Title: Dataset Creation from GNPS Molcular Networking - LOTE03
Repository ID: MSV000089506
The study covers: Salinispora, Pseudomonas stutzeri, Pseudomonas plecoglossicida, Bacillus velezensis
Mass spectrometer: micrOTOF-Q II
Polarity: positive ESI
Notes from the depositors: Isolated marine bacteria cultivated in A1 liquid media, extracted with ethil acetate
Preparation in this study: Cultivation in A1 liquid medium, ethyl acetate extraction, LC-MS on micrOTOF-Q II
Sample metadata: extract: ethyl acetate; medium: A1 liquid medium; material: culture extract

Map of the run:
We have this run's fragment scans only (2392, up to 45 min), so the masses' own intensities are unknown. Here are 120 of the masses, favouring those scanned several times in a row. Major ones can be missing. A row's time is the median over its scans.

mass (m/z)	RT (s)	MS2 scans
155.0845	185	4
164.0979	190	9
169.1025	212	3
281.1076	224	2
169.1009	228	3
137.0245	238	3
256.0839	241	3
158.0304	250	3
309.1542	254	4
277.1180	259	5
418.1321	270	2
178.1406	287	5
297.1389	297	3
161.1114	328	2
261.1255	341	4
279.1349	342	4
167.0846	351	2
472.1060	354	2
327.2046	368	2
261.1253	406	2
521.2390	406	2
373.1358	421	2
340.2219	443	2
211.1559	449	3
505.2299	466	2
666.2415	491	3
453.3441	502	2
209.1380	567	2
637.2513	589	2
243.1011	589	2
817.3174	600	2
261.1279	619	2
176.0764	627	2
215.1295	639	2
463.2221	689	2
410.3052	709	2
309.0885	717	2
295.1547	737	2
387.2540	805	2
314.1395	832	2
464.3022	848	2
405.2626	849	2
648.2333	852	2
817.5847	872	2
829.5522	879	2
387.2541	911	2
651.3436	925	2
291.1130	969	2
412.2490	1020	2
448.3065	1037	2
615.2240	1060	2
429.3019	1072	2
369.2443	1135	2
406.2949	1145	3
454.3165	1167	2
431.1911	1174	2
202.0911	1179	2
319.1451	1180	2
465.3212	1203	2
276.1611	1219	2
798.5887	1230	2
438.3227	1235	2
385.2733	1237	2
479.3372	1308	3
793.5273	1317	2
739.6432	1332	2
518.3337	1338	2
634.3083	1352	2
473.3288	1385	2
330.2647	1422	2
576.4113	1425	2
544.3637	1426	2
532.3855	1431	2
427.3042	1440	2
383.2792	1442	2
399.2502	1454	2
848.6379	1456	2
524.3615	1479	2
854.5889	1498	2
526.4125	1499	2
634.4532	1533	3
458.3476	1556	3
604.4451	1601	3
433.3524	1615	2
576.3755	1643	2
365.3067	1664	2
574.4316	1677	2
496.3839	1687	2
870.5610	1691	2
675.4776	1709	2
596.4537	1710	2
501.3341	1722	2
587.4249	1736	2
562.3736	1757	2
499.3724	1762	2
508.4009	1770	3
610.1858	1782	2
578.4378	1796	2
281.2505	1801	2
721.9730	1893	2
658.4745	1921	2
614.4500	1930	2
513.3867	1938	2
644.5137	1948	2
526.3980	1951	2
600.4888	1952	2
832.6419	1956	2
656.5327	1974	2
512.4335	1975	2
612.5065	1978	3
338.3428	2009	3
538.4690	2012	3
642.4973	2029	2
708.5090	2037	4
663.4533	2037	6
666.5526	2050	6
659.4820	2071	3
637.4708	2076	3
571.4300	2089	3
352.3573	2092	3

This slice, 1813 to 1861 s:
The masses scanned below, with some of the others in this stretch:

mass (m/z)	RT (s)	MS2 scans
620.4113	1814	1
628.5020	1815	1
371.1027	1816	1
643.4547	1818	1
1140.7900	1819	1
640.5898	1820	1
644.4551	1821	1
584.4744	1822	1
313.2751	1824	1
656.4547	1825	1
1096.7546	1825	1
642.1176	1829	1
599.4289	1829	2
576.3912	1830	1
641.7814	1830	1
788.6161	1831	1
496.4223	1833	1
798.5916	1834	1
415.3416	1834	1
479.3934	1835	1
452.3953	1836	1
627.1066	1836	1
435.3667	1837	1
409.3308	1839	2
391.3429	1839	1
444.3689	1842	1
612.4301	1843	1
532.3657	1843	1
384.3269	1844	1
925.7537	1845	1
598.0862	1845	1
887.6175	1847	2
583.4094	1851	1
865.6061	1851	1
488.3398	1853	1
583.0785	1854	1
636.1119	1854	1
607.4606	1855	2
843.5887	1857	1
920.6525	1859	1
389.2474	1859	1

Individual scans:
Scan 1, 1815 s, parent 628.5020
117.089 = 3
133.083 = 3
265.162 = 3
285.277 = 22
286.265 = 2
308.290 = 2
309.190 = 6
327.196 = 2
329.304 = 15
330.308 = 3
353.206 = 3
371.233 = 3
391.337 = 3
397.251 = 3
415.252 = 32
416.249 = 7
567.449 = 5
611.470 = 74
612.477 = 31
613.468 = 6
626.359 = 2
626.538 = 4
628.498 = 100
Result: [M+NH4]+ of C32H66O10; a weak lead is CCCCCCCCCCCCCCOCCOCCOCCOCCOCCOCCOCCOCCOCCO or something close to it. Estimated probability 0.51.
Peak assignments: 309.190 C14H29O7+; 329.304 C20H41O3+; 415.252 C18H39O10+; 416.249 C17H38NO10+; 567.449 C30H63O9+ loss of C2H7NO; 611.470 C32H67O10+ loss of NH3; 628.498 precursor

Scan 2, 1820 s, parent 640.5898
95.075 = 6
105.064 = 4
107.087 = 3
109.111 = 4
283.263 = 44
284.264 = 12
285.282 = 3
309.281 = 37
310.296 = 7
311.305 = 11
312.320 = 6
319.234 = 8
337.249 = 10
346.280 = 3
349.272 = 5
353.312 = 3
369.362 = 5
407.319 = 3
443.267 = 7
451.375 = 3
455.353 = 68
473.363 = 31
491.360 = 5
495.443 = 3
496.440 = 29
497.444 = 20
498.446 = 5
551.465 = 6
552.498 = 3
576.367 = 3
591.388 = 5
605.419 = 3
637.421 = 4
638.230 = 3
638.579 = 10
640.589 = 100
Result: Tentative composition C39H78NO5+.

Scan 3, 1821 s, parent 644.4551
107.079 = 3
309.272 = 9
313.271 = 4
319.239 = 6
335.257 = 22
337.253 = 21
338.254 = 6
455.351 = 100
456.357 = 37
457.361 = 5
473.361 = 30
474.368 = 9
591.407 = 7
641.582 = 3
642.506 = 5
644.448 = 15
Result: Likely formula C38H58O7 ([M+NH4]+, ion C38H62NO7+). Estimated probability 0.84.
Peak assignments: 335.257 C21H35O3+; 337.253 C24H33O+; 455.351 C30H47O3+ loss of C8H15NO4; 473.361 C30H49O4+ loss of C8H13NO3; 591.407 C38H55O5+ loss of 2 H2O + NH3; 644.448 precursor

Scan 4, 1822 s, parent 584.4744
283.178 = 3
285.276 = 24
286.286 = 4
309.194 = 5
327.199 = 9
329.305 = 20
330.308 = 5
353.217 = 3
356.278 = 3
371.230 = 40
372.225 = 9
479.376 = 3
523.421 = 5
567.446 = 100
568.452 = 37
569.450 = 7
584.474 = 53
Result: [M+NH4]+ of C30H62O9; a weak lead is CCCCCCCCCCCCCCOCCOCCOCCOCCOCCOCCOCCOCCO or something close to it. Estimated probability 0.54.
Peak assignments: 371.230 C16H35O9+; 372.225 C15H34NO9+; 523.421 C28H59O8+ loss of C2H7NO; 567.446 C30H63O9+ loss of NH3; 584.474 precursor

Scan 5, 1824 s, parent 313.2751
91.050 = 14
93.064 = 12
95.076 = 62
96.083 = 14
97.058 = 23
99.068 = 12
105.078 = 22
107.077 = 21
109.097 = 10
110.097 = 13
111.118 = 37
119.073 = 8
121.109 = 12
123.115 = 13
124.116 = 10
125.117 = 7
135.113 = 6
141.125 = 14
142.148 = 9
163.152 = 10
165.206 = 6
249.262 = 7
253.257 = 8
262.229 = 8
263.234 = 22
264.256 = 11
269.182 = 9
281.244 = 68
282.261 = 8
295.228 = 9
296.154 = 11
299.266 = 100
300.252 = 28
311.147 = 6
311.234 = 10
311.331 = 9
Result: Tentative composition C19H37O3+. Much of the strong signal is not assigned to this ion.

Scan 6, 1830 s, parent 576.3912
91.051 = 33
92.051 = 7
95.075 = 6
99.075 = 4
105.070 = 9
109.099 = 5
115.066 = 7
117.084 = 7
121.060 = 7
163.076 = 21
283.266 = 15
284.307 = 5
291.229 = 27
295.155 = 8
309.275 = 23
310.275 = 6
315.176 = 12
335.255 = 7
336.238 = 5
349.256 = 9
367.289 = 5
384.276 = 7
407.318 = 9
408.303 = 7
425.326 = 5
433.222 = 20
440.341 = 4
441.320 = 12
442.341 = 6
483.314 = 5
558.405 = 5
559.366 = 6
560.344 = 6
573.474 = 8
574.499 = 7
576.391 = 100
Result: Precursor loses NH3 to 559.366. Fragments with one fitting formula: 105.070 C8H9+.

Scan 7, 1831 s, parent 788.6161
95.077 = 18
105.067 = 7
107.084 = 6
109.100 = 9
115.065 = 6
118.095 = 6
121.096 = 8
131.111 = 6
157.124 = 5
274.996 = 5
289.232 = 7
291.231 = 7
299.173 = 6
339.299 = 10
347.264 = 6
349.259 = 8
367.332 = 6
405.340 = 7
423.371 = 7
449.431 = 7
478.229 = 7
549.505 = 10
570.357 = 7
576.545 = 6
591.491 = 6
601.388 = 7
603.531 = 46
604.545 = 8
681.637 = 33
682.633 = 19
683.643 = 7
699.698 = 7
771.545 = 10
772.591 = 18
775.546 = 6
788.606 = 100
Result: Fragments with one fitting formula: 157.124 C9H17O2+, 121.096 C4H13N2O2+.

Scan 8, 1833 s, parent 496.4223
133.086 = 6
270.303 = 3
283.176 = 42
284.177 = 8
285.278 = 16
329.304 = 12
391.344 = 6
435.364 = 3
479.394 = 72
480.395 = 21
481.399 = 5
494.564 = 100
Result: Likely formula C26H54O7 ([M+NH4]+, ion C26H58NO7+).

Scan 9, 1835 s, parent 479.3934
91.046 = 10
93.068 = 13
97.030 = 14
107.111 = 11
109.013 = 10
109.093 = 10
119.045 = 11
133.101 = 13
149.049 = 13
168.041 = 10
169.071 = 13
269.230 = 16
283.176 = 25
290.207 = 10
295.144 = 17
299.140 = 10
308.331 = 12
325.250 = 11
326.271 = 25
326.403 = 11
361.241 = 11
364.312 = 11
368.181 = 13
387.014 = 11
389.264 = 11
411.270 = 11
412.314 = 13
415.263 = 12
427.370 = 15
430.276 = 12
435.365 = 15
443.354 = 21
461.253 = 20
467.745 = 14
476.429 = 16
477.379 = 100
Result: Comes out with scan 8, and the two masses fit one molecule, C26H54O7, as [M+NH4]+ there and [M+H]+ here. Going by this scan only: Fragments with one fitting formula: 133.101 C10H13+.

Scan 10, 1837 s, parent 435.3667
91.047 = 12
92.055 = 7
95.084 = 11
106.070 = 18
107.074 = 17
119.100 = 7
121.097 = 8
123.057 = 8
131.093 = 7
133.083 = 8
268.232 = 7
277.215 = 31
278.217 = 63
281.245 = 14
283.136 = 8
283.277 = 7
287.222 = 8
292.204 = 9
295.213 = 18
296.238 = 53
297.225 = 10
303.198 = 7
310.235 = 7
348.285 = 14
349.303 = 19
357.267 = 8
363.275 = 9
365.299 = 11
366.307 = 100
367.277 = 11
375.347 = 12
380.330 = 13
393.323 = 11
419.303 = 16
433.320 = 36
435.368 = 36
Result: Precursor loses C2H4O2 to 375.347. Fragments with one fitting formula: 121.097 C4H13N2O2+.

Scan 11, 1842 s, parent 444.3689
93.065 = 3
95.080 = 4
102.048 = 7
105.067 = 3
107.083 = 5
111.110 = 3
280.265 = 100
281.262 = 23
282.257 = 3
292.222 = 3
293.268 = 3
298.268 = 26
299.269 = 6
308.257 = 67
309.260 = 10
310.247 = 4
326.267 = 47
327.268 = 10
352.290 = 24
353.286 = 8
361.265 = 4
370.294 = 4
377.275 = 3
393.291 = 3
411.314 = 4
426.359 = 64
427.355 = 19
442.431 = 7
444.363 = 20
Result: Tentative composition C25H50NO5+. Estimated probability 0.84.
Peak assignments: 280.265 C18H34NO+ loss of C7H16O4; 298.268 C22H34+•; 370.294 C21H40NO4+ loss of C4H10O; 426.359 C25H48NO4+ loss of H2O

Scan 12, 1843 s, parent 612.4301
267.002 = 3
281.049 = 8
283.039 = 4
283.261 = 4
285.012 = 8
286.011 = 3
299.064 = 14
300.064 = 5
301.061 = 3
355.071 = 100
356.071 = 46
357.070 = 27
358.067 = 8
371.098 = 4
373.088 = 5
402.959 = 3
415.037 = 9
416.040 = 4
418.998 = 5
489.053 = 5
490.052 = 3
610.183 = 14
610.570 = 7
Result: Likely siloxane background ion. Estimated probability 0.95.

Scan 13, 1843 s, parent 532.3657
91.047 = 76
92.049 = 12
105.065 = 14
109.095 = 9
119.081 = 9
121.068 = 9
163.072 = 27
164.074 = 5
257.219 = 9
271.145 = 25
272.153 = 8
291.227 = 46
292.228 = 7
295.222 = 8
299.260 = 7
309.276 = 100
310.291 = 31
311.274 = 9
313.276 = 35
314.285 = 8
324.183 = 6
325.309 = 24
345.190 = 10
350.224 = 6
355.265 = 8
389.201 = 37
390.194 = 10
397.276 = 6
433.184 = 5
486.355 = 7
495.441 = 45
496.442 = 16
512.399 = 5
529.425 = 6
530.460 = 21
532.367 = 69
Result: Fragments with one fitting formula: 119.081 C4H11N2O2+, 105.065 C3H9N2O2+.

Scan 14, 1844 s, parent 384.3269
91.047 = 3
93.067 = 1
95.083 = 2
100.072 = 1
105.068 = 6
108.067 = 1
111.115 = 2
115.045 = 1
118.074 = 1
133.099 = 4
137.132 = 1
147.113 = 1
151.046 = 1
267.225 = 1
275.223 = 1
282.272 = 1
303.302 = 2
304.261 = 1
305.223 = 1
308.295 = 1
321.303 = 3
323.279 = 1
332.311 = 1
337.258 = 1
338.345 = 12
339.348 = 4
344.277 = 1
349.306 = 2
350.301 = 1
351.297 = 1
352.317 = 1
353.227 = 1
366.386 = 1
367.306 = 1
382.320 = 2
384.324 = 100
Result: Fragments with one fitting formula: 147.113 C6H15N2O2+, 137.132 C10H17+.

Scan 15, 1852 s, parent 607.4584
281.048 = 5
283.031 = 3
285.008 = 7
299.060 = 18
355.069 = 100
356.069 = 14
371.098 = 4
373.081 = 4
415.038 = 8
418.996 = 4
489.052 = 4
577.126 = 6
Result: Likely siloxane background ion. Estimated probability 0.95.

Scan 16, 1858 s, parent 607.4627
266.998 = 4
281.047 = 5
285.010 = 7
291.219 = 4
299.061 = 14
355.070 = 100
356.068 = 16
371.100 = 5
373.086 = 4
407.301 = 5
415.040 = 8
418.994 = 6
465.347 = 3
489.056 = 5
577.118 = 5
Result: Likely siloxane background ion. Estimated probability 0.95.

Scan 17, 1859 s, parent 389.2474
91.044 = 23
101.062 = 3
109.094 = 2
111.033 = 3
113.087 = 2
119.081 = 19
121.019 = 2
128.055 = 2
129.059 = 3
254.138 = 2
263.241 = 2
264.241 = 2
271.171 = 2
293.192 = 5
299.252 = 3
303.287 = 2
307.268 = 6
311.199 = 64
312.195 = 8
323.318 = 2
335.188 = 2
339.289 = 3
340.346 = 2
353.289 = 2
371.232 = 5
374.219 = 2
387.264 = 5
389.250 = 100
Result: Precursor loses C6H6 to 311.199. Fragments with one fitting formula: 119.081 C4H11N2O2+.

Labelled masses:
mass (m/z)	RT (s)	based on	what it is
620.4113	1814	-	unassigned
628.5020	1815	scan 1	tentatively CCCCCCCCCCCCCCOCCOCCOCCOCCOCCOCCOCCOCCOCCO or an isomer, C32H66O10 [M+NH4]+, usually a lab contaminant
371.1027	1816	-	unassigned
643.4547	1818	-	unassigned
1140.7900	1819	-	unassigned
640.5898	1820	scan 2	tentatively C39H78NO5+
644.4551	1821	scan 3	probably C38H58O7 [M+NH4]+
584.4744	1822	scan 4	tentatively CCCCCCCCCCCCCCOCCOCCOCCOCCOCCOCCOCCOCCO or an isomer, C30H62O9 [M+NH4]+, usually a lab contaminant
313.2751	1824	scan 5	tentatively C19H37O3+ (the spectrum may be mixed)
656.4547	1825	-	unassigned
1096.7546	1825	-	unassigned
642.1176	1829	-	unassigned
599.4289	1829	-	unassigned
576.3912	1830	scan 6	unassigned
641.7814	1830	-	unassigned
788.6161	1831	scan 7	unassigned
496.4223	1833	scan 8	probably C26H54O7 [M+NH4]+
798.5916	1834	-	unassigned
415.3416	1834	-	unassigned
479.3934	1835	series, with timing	probably [M+H]+ of the molecule that gives 496.4223 (C26H54O7)
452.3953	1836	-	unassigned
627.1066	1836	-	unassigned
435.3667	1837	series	probably a PEG-type polymer or detergent, one of a series with steps of C2H4O
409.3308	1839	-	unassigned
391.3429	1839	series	probably a PEG-type polymer or detergent, one of a series with steps of C2H4O
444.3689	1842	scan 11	tentatively C25H50NO5+
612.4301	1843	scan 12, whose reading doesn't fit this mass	unassigned
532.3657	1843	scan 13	unassigned
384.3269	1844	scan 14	unassigned
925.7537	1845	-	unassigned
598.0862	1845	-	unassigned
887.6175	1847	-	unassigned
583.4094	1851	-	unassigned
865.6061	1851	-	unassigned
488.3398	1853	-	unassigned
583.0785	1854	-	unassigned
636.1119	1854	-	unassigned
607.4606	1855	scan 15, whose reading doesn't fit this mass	unassigned
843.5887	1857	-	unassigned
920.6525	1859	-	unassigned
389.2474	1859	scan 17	unassigned

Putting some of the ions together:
- At 1833 s, 2 masses probably come from one molecule, C26H54O7: 496.4223 [M+NH4]+ and 479.3934 [M+H]+.